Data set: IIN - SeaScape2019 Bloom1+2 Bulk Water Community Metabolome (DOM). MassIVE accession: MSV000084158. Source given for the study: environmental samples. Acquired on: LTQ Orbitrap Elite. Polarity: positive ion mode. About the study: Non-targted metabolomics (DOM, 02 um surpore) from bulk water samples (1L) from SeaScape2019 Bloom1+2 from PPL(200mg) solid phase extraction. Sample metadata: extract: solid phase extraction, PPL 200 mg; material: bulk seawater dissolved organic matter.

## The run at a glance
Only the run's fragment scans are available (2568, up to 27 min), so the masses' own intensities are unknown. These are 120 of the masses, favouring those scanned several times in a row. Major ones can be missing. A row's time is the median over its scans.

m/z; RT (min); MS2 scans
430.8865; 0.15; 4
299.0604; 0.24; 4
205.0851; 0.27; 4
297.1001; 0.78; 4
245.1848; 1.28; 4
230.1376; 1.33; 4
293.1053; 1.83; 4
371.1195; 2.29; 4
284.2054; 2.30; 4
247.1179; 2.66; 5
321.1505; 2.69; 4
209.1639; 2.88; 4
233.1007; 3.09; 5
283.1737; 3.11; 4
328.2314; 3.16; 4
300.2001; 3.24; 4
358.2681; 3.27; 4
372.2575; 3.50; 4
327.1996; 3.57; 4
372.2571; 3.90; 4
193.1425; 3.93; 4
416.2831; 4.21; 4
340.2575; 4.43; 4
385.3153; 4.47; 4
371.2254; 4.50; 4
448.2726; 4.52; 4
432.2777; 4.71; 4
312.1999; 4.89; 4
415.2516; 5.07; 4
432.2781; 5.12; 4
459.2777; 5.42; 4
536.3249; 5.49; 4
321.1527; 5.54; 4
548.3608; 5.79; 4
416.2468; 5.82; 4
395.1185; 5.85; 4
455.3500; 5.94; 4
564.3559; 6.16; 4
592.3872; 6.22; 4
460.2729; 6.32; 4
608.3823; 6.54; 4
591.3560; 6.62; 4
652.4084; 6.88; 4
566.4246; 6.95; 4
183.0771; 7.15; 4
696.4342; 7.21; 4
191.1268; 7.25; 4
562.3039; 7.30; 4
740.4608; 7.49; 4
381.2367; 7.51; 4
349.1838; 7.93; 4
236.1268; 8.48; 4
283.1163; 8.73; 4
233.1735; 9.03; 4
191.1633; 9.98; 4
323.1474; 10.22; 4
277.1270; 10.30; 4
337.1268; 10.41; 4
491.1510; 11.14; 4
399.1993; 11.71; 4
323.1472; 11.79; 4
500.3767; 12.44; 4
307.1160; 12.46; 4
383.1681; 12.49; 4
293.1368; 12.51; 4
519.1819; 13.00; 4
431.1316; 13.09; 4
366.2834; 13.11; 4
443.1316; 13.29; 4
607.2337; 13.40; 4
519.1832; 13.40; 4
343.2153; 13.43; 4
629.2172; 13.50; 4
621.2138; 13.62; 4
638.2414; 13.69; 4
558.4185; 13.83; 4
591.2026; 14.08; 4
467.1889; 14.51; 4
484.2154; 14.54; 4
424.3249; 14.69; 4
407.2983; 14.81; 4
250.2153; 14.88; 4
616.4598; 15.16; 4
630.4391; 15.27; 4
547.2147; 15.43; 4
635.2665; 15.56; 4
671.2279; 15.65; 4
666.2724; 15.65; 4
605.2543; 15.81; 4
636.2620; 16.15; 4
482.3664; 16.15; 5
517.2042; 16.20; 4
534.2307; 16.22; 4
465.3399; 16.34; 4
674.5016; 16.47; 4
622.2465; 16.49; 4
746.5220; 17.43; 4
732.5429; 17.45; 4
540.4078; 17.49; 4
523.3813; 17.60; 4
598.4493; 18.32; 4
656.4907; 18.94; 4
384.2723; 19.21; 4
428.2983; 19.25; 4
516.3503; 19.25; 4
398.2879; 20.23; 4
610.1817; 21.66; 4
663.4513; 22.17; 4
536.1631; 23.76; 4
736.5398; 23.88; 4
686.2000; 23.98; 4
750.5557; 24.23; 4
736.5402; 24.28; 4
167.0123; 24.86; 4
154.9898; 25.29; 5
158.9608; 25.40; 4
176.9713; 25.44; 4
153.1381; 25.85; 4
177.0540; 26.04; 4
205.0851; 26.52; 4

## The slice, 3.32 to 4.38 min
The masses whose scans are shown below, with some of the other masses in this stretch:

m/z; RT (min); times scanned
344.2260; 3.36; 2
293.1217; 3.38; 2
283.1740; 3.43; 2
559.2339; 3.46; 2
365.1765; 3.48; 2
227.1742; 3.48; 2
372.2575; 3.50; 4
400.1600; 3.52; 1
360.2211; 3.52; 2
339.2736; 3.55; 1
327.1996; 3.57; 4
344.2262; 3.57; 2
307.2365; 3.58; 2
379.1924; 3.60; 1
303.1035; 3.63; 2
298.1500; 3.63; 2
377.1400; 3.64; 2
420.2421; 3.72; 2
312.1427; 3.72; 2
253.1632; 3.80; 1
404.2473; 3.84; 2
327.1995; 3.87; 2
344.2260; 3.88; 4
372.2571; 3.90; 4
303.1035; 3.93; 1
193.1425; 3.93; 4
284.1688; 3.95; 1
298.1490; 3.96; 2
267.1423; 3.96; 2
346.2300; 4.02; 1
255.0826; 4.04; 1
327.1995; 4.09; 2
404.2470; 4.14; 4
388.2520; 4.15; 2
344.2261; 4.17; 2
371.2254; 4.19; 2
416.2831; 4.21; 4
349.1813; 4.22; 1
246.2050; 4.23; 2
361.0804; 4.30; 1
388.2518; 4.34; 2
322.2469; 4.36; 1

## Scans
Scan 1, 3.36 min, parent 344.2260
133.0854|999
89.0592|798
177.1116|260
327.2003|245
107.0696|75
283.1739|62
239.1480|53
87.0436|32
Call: C14H30O8, seen as [M+NH4]+; assigned to heptaethylene glycol, OCCOCCOCCOCCOCCOCCOCCO. Likely class: Organooxygen compounds.
Ranked candidates for C14H30O8 [M+NH4]+: heptaethylene glycol, OCCOCCOCCOCCOCCOCCOCCO (0.96); not listed (0.04)
Peak formulas, by exact mass: 89.0592 = C4H9O2+ (*CCOCCO); 107.0696 = C4H11O3+ (*OCCOCCO); 133.0854 = C6H13O3+ (*CCOCCOCCO); 177.1116 = C8H17O4+ (*CCOCCOCCOCCO); 239.1480 = C10H23O6+ (*OCCOCCOCCOCCOCCO); 283.1739 = C12H27O7+ (*OCCOCCOCCOCCOCCOCCO); 327.2003 = C14H31O8+

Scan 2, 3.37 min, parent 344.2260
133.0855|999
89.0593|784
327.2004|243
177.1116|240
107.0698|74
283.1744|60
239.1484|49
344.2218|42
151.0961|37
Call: C14H30O8, seen as [M+NH4]+; assigned to heptaethylene glycol, OCCOCCOCCOCCOCCOCCOCCO.
Ranked candidates for C14H30O8 [M+NH4]+: heptaethylene glycol, OCCOCCOCCOCCOCCOCCOCCO (0.96); not listed (0.04)
Peak formulas, by exact mass: 89.0593 = C4H9O2+ (*CCOCCO); 107.0698 = C4H11O3+ (*OCCOCCO); 133.0855 = C6H13O3+ (*CCOCCOCCO); 177.1116 = C8H17O4+ (*CCOCCOCCOCCO); 239.1484 = C10H23O6+ (*OCCOCCOCCOCCOCCO); 283.1744 = C12H27O7+ (*OCCOCCOCCOCCOCCOCCO); 327.2004 = C14H31O8+

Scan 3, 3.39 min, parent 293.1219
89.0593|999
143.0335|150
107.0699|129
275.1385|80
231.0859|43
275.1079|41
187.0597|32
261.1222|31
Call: C12H21O8+; most likely C12H20O8 as [M+H]+. No structure assigned.
Ranked candidates for C12H20O8 [M+H]+: bis[2-(2-hydroxyethoxy)ethyl] (Z)-but-2-enedioate, O=C(C=CC(=O)OCCOCCO)OCCOCCO (0.49); bis(4,4-dihydroxybutyl) (Z)-but-2-enedioate, O=C(C=CC(=O)OCCCC(O)O)OCCCC(O)O (0.04); not listed (0.47)
Peak formulas, by exact mass: 89.0593 = C4H9O2+; 107.0699 = C4H11O3+; 143.0335 = C6H7O4+; 231.0859 = C10H15O6+

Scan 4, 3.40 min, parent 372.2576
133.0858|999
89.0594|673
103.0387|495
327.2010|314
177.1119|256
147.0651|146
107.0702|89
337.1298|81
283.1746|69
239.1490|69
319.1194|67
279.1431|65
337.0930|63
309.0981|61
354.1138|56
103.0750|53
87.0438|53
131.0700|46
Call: C16H38NO8+; most likely C16H34O8 as [M+NH4]+. No structure assigned.
Ranked candidates for C16H34O8 [M+NH4]+: CCOCCOCCOCCOCCOCCOCCOCCO (0.20); not listed (0.80)
Peak formulas, by exact mass: 87.0438 = C4H7O2+; 89.0594 = C4H9O2+; 103.0387 = C4H7O3+; 103.0750 = C5H11O2+; 107.0702 = C4H11O3+; 131.0700 = C6H11O3+; 133.0858 = C6H13O3+; 147.0651 = C6H11O4+; 177.1119 = C8H17O4+; 239.1490 = C10H23O6+; 283.1746 = C12H27O7+; 327.2010 = C14H31O8+

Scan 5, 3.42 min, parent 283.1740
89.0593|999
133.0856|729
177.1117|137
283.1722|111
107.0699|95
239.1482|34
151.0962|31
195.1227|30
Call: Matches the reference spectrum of Hexaethylene glycol. Formula C12H26O7, ion [M+H]+, structure OCCOCCOCCOCCOCCOCCO.
Peak formulas, by exact mass: 89.0593 = C4H9O2+ (*CCOCCO); 133.0856 = C6H13O3+ (*CCOCCOCCO); 151.0962 = C6H15O4+ (*OCCOCCOCCO); 177.1117 = C8H17O4+ (*CCOCCOCCOCCO); 195.1227 = C8H19O5+ (*OCCOCCOCCOCCO); 239.1482 = C10H23O6+; 283.1722 = precursor

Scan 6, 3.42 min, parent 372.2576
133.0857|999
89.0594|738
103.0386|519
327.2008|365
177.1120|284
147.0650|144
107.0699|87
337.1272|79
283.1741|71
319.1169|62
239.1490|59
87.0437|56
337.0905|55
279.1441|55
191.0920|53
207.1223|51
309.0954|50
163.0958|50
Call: C16H38NO8+; most likely C16H34O8 as [M+NH4]+. No structure assigned.
Ranked candidates for C16H34O8 [M+NH4]+: CCOCCOCCOCCOCCOCCOCCOCCO (0.20); not listed (0.80)
Peak formulas, by exact mass: 87.0437 = C4H7O2+; 89.0594 = C4H9O2+; 103.0386 = C4H7O3+; 107.0699 = C4H11O3+; 133.0857 = C6H13O3+; 147.0650 = C6H11O4+; 163.0958 = C7H15O4+; 177.1120 = C8H17O4+; 239.1490 = C10H23O6+; 283.1741 = C12H27O7+; 327.2008 = C14H31O8+

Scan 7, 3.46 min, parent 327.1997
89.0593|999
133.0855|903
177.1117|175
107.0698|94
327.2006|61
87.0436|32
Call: The ion is C14H31O8+.
Peak formulas, by exact mass: 89.0593 = C4H9O2+; 107.0698 = C4H11O3+; 133.0855 = C6H13O3+; 177.1117 = C8H17O4+; 327.2006 = precursor

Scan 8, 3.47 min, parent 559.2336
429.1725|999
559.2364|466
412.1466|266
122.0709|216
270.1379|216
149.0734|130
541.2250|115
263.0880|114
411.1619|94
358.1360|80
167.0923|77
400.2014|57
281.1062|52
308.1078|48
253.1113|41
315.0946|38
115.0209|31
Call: C23H39N6O6S2+; most likely C23H38N6O6S2 as [M+H]+. No structure assigned.
Ranked candidates for C23H38N6O6S2 [M+H]+: CC(=C(CCO)SSCCNC(=O)CCNC(=O)C(O)C(C)(C)CO)N(C=O)Cc1cnc(C)nc1N (in silico) (0.10); not listed (0.90)
Peak formulas, by exact mass: 122.0709 = C6H8N3+; 149.0734 = C5H13N2OS+; 167.0923 = C7H11N4O+; 253.1113 = C11H17N4OS+; 270.1379 = C11H20N5OS+; 308.1078 = C11H22N3O3S2+; 358.1360 = C14H24N5O2S2+; 412.1466 = C17H26N5O3S2+; 429.1725 = C17H29N6O3S2+; 541.2250 = C23H37N6O5S2+; 559.2364 = precursor

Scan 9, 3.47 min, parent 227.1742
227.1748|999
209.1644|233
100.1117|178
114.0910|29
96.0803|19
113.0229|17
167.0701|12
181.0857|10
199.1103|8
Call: The ion is C12H23N2O2+.
Peak formulas, by exact mass: 96.0803 = C6H10N+; 100.1117 = C6H14N+; 114.0910 = C6H12NO+; 209.1644 = C12H21N2O+; 227.1748 = precursor

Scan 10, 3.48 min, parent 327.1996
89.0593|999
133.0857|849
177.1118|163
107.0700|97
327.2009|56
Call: The ion is C14H31O8+.
Peak formulas, by exact mass: 89.0593 = C4H9O2+; 107.0700 = C4H11O3+; 133.0857 = C6H13O3+; 177.1118 = C8H17O4+; 327.2009 = precursor

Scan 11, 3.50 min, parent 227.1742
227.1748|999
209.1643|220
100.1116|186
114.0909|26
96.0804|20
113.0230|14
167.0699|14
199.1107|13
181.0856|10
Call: The ion is C12H23N2O2+.
Peak formulas, by exact mass: 96.0804 = C6H10N+; 100.1116 = C6H14N+; 114.0909 = C6H12NO+; 209.1643 = C12H21N2O+; 227.1748 = precursor

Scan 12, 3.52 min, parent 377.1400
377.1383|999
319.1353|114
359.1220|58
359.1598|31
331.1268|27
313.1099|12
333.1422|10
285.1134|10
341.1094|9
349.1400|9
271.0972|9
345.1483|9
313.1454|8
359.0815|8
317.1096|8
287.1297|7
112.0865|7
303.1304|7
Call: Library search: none. No formula scored well. Low-mass fragments fit 112.0865 C5H10N3+.

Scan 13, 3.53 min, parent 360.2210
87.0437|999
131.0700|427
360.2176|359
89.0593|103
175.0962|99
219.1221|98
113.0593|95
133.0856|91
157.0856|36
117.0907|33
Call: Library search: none. No formula scored well. Low-mass fragments fit 133.0856 C6H13O3+, 131.0700 C6H11O3+, 113.0593 C6H9O2+, 89.0593 C4H9O2+, 87.0437 C4H7O2+.

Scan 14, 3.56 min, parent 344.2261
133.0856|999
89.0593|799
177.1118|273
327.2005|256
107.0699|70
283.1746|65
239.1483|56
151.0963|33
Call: C14H30O8, seen as [M+NH4]+; assigned to heptaethylene glycol, OCCOCCOCCOCCOCCOCCOCCO.
Ranked candidates for C14H30O8 [M+NH4]+: heptaethylene glycol, OCCOCCOCCOCCOCCOCCOCCO (0.96); not listed (0.04)
Peak formulas, by exact mass: 89.0593 = C4H9O2+ (*CCOCCO); 107.0699 = C4H11O3+ (*OCCOCCO); 133.0856 = C6H13O3+ (*CCOCCOCCO); 177.1118 = C8H17O4+ (*CCOCCOCCOCCO); 239.1483 = C10H23O6+ (*OCCOCCOCCOCCOCCO); 283.1746 = C12H27O7+ (*OCCOCCOCCOCCOCCOCCO); 327.2005 = C14H31O8+

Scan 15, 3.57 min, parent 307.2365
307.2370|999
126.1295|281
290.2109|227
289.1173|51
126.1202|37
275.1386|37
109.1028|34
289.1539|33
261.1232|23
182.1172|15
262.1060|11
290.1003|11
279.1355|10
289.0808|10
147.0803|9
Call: The ion is C18H31N2O2+.

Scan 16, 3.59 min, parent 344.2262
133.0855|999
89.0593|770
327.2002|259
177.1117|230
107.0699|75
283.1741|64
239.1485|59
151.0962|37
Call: C14H30O8, seen as [M+NH4]+; assigned to heptaethylene glycol, OCCOCCOCCOCCOCCOCCOCCO. Likely class: Organooxygen compounds.
Ranked candidates for C14H30O8 [M+NH4]+: heptaethylene glycol, OCCOCCOCCOCCOCCOCCOCCO (0.96); not listed (0.04)
Peak formulas, by exact mass: 89.0593 = C4H9O2+ (*CCOCCO); 107.0699 = C4H11O3+ (*OCCOCCO); 133.0855 = C6H13O3+ (*CCOCCOCCO); 177.1117 = C8H17O4+ (*CCOCCOCCOCCO); 239.1485 = C10H23O6+ (*OCCOCCOCCOCCOCCO); 283.1741 = C12H27O7+ (*OCCOCCOCCOCCOCCOCCO); 327.2002 = C14H31O8+

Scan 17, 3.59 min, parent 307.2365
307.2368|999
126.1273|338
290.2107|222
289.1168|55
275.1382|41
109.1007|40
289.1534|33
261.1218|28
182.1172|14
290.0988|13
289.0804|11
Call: The ion is C18H31N2O2+.
Peak formulas, by exact mass: 109.1007 = C8H13+; 126.1273 = C8H16N+; 182.1172 = C10H16NO2+; 290.2107 = C18H28NO2+; 307.2368 = precursor

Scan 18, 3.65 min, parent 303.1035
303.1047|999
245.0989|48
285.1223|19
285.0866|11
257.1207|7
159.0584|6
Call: Ion formula probably C11H20NaO8+.
Peak formulas, by exact mass: 245.0989 = C9H18NaO6+; 303.1047 = precursor

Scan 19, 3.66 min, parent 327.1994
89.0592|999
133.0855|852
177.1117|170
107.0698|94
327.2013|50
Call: The ion is C14H31O8+. Likely class: Organooxygen compounds.
Peak formulas, by exact mass: 89.0592 = C4H9O2+; 107.0698 = C4H11O3+; 133.0855 = C6H13O3+; 177.1117 = C8H17O4+; 327.2013 = precursor

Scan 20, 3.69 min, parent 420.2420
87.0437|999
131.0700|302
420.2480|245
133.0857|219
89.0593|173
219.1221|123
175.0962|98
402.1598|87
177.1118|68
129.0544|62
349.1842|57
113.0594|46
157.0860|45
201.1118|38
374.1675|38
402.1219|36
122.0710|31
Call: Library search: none. No formula scored well. Low-mass fragments fit 133.0857 C6H13O3+, 131.0700 C6H11O3+, 129.0544 C6H9O3+, 89.0593 C4H9O2+, 87.0437 C4H7O2+. Possible markers: 133.0857 (polyethylene glycol unit), 89.0593 (polyethylene glycol unit).

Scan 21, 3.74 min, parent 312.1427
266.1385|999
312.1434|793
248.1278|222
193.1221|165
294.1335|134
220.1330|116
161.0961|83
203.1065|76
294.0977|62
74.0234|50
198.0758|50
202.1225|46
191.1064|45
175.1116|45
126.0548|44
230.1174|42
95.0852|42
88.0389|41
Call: 3-Pyrrolidineacetic acid, 2-carboxy-4-[(1Z,3E,5R)-5-carboxy-1-methyl-1,3-hexadien-1-yl]-, (2S,3S,4S)-, C15H21NO6, [M+H]+, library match (level 2). SMILES CC(=CC=CC(C)C(=O)O)C1CNC(C(=O)O)C1CC(=O)O.
Peak formulas, by exact mass: 74.0234 = C2H4NO2+; 88.0389 = C3H6NO2+; 95.0852 = C7H11+; 126.0548 = C6H8NO2+; 161.0961 = C11H13O+; 175.1116 = C12H15O+; 191.1064 = C12H15O2+; 193.1221 = C12H17O2+; 198.0758 = C9H12NO4+; 202.1225 = C13H16NO+; 203.1065 = C13H15O2+; 220.1330 = C13H18NO2+; 230.1174 = C14H16NO2+; 248.1278 = C14H18NO3+; 266.1385 = C14H20NO4+; 294.1335 = C15H20NO5+; 312.1434 = precursor

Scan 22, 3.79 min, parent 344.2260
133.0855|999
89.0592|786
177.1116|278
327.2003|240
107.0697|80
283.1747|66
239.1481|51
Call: C14H30O8, seen as [M+NH4]+; assigned to heptaethylene glycol, OCCOCCOCCOCCOCCOCCOCCO.
Ranked candidates for C14H30O8 [M+NH4]+: heptaethylene glycol, OCCOCCOCCOCCOCCOCCOCCO (0.96); not listed (0.04)
Peak formulas, by exact mass: 89.0592 = C4H9O2+ (*CCOCCO); 107.0697 = C4H11O3+ (*OCCOCCO); 133.0855 = C6H13O3+ (*CCOCCOCCO); 177.1116 = C8H17O4+ (*CCOCCOCCOCCO); 239.1481 = C10H23O6+ (*OCCOCCOCCOCCOCCO); 283.1747 = C12H27O7+ (*OCCOCCOCCOCCOCCOCCO); 327.2003 = C14H31O8+

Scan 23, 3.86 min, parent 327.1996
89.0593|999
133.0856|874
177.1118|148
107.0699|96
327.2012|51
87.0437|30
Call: The ion is C14H31O8+.
Peak formulas, by exact mass: 89.0593 = C4H9O2+; 107.0699 = C4H11O3+; 133.0856 = C6H13O3+; 177.1118 = C8H17O4+; 327.2012 = precursor

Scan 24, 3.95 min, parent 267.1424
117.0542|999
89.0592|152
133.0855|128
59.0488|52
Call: C11H23O7+; most likely C11H22O7 as [M+H]+. No structure assigned.
Ranked candidates for C11H22O7 [M+H]+: COC(=O)COCCOCCOCCOCCO (0.37); not listed (0.63)
Peak formulas, by exact mass: 59.0488 = C3H7O+; 89.0592 = C4H9O2+; 117.0542 = C5H9O3+; 133.0855 = C6H13O3+

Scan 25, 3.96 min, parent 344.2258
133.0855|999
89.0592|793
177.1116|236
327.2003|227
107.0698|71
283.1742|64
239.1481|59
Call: C14H30O8, seen as [M+NH4]+; assigned to heptaethylene glycol, OCCOCCOCCOCCOCCOCCOCCO.
Ranked candidates for C14H30O8 [M+NH4]+: heptaethylene glycol, OCCOCCOCCOCCOCCOCCOCCO (0.96); not listed (0.04)
Peak formulas, by exact mass: 89.0592 = C4H9O2+ (*CCOCCO); 107.0698 = C4H11O3+ (*OCCOCCO); 133.0855 = C6H13O3+ (*CCOCCOCCO); 177.1116 = C8H17O4+ (*CCOCCOCCOCCO); 239.1481 = C10H23O6+ (*OCCOCCOCCOCCOCCO); 283.1742 = C12H27O7+ (*OCCOCCOCCOCCOCCOCCO); 327.2003 = C14H31O8+

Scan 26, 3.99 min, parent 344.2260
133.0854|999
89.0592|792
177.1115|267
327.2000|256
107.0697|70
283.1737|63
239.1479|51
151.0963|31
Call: C14H30O8, seen as [M+NH4]+; assigned to heptaethylene glycol, OCCOCCOCCOCCOCCOCCOCCO.
Ranked candidates for C14H30O8 [M+NH4]+: heptaethylene glycol, OCCOCCOCCOCCOCCOCCOCCO (0.96); not listed (0.04)
Peak formulas, by exact mass: 89.0592 = C4H9O2+ (*CCOCCO); 107.0697 = C4H11O3+ (*OCCOCCO); 133.0854 = C6H13O3+ (*CCOCCOCCO); 177.1115 = C8H17O4+ (*CCOCCOCCOCCO); 239.1479 = C10H23O6+ (*OCCOCCOCCOCCOCCO); 283.1737 = C12H27O7+ (*OCCOCCOCCOCCOCCOCCO); 327.2000 = C14H31O8+

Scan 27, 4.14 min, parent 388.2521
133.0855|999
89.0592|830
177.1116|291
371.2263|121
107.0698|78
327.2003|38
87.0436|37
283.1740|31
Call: C16H34O9, seen as [M+NH4]+; assigned to Octaethylene glycol, OCCOCCOCCOCCOCCOCCOCCOCCO.
Ranked candidates for C16H34O9 [M+NH4]+: Octaethylene glycol, OCCOCCOCCOCCOCCOCCOCCOCCO (0.90); not listed (0.10)
Peak formulas, by exact mass: 89.0592 = C4H9O2+ (*CCOCCO); 107.0698 = C4H11O3+ (*OCCOCCO); 133.0855 = C6H13O3+ (*CCOCCOCCO); 177.1116 = C8H17O4+ (*CCOCCOCCOCCO); 371.2263 = C16H35O9+

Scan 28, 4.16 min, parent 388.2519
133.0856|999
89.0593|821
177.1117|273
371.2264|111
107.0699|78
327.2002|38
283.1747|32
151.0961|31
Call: C16H34O9, seen as [M+NH4]+; assigned to Octaethylene glycol, OCCOCCOCCOCCOCCOCCOCCOCCO.
Ranked candidates for C16H34O9 [M+NH4]+: Octaethylene glycol, OCCOCCOCCOCCOCCOCCOCCOCCO (0.90); not listed (0.10)
Peak formulas, by exact mass: 89.0593 = C4H9O2+ (*CCOCCO); 107.0699 = C4H11O3+ (*OCCOCCO); 133.0856 = C6H13O3+ (*CCOCCOCCO); 177.1117 = C8H17O4+ (*CCOCCOCCOCCO); 371.2264 = C16H35O9+

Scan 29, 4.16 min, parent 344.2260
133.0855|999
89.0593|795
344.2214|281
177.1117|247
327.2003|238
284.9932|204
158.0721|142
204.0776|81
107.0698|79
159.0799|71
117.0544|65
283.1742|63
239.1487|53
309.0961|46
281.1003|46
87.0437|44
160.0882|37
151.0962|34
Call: C14H30O8, seen as [M+NH4]+; assigned to heptaethylene glycol, OCCOCCOCCOCCOCCOCCOCCO. Likely class: Organooxygen compounds.
Ranked candidates for C14H30O8 [M+NH4]+: heptaethylene glycol, OCCOCCOCCOCCOCCOCCOCCO (0.91); not listed (0.09)
Peak formulas, by exact mass: 87.0437 = C4H7O2+; 89.0593 = C4H9O2+ (*CCOCCO); 107.0698 = C4H11O3+ (*OCCOCCO); 117.0544 = C5H9O3+; 133.0855 = C6H13O3+ (*CCOCCOCCO); 158.0721 = C11H10O+•; 159.0799 = C11H11O+; 177.1117 = C8H17O4+ (*CCOCCOCCOCCO); 239.1487 = C10H23O6+ (*OCCOCCOCCOCCOCCO); 283.1742 = C12H27O7+ (*OCCOCCOCCOCCOCCOCCO); 327.2003 = C14H31O8+

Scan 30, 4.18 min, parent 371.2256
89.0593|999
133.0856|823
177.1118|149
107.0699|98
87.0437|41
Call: C16H34O9, seen as [M+H]+; assigned to Octaethylene glycol, OCCOCCOCCOCCOCCOCCOCCOCCO. Likely class: Organooxygen compounds.
Ranked candidates for C16H34O9 [M+H]+: Octaethylene glycol, OCCOCCOCCOCCOCCOCCOCCOCCO (0.92); not listed (0.08)
Peak formulas, by exact mass: 87.0437 = C4H7O2+; 89.0593 = C4H9O2+ (*CCOCCO); 107.0699 = C4H11O3+ (*OCCOCCO); 133.0856 = C6H13O3+ (*CCOCCOCCO); 177.1118 = C8H17O4+ (*CCOCCOCCOCCO)

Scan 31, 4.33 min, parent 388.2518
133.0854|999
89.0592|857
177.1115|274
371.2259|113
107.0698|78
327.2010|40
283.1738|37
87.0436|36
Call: C16H34O9, seen as [M+NH4]+; assigned to Octaethylene glycol, OCCOCCOCCOCCOCCOCCOCCOCCO.
Ranked candidates for C16H34O9 [M+NH4]+: Octaethylene glycol, OCCOCCOCCOCCOCCOCCOCCOCCO (0.90); not listed (0.10)
Peak formulas, by exact mass: 89.0592 = C4H9O2+ (*CCOCCO); 107.0698 = C4H11O3+ (*OCCOCCO); 133.0854 = C6H13O3+ (*CCOCCOCCO); 177.1115 = C8H17O4+ (*CCOCCOCCOCCO); 327.2010 = C14H31O8+ (*OCCOCCOCCOCCOCCOCCOCCO); 371.2259 = C16H35O9+

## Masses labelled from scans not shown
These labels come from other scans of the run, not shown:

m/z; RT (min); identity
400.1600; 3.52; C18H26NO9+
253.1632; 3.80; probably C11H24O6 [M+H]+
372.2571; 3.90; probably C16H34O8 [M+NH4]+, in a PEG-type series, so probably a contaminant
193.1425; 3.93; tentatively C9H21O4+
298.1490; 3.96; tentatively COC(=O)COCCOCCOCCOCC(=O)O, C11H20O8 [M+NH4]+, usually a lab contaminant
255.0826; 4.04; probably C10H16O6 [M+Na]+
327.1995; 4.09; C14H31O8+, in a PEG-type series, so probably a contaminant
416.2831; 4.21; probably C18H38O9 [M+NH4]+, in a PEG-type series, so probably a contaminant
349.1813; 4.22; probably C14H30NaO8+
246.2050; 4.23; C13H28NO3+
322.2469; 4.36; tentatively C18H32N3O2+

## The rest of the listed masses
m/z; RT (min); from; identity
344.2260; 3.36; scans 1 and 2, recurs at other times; heptaethylene glycol, C14H30O8 [M+NH4]+, usually a lab contaminant (perhaps background, or a peak's tail)
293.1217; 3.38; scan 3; probably C12H20O8 [M+H]+
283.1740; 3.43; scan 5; putatively Hexaethylene glycol, C12H26O7 [M+H]+, usually a lab contaminant
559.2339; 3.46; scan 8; probably C23H38N6O6S2 [M+H]+
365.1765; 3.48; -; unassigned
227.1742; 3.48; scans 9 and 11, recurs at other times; C12H23N2O2+ (perhaps background, or a peak's tail)
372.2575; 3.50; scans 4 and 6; probably C16H34O8 [M+NH4]+, in a PEG-type series, so probably a contaminant
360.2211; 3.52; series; likely a PEG-type polymer or detergent, in a series with steps of C2H4O
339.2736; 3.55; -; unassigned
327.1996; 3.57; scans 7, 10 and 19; C14H31O8+, in a PEG-type series, so probably a contaminant
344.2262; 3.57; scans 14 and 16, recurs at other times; heptaethylene glycol, C14H30O8 [M+NH4]+, usually a lab contaminant (perhaps background, or a peak's tail)
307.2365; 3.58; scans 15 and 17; probably C18H31N2O2+
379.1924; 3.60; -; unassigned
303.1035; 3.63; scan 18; tentatively C11H20NaO8+
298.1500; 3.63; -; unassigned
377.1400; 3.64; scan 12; unassigned
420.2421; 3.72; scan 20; unassigned
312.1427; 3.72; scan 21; putatively 3-Pyrrolidineacetic acid, 2-carboxy-4-[(1Z,3E,5R)-5-carboxy-1-methyl-1,3-hexadien-1-yl]-, (2S,3S,4S)-, C15H21NO6 [M+H]+
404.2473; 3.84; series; likely a PEG-type polymer or detergent, in a series with steps of C2H4O
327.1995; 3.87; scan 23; C14H31O8+, in a PEG-type series, so probably a contaminant
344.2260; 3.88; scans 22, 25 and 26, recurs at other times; heptaethylene glycol, C14H30O8 [M+NH4]+, usually a lab contaminant (perhaps background, or a peak's tail)
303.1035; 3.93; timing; probably [M+Na]+ of the molecule that gives 298.1490 (tentatively COC(=O)COCCOCCOCCOCC(=O)O), usually a lab contaminant
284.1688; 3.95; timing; probably [M+NH4]+ of the molecule that gives 267.1423 (C11H22O7)
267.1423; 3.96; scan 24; probably C11H22O7 [M+H]+
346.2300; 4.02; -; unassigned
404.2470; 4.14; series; likely a PEG-type polymer or detergent, in a series with steps of C2H4O
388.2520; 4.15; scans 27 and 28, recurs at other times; Octaethylene glycol, C16H34O9 [M+NH4]+, usually a lab contaminant (perhaps background, or a peak's tail)
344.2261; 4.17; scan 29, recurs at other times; heptaethylene glycol, C14H30O8 [M+NH4]+, usually a lab contaminant (perhaps background, or a peak's tail)
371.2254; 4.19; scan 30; Octaethylene glycol, C16H34O9 [M+H]+, usually a lab contaminant
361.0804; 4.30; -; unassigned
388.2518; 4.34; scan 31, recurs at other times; Octaethylene glycol, C16H34O9 [M+NH4]+, usually a lab contaminant (perhaps background, or a peak's tail)

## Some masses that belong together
- At 3.96 min, 2 masses probably come from one molecule, tentatively COC(=O)COCCOCCOCCOCC(=O)O (C11H20O8), usually a lab contaminant: 298.1490 [M+NH4]+ and 303.1035 [M+Na]+.
- At 3.96 min, 2 masses probably come from one molecule, C11H22O7: 267.1423 [M+H]+ and 284.1688 [M+NH4]+.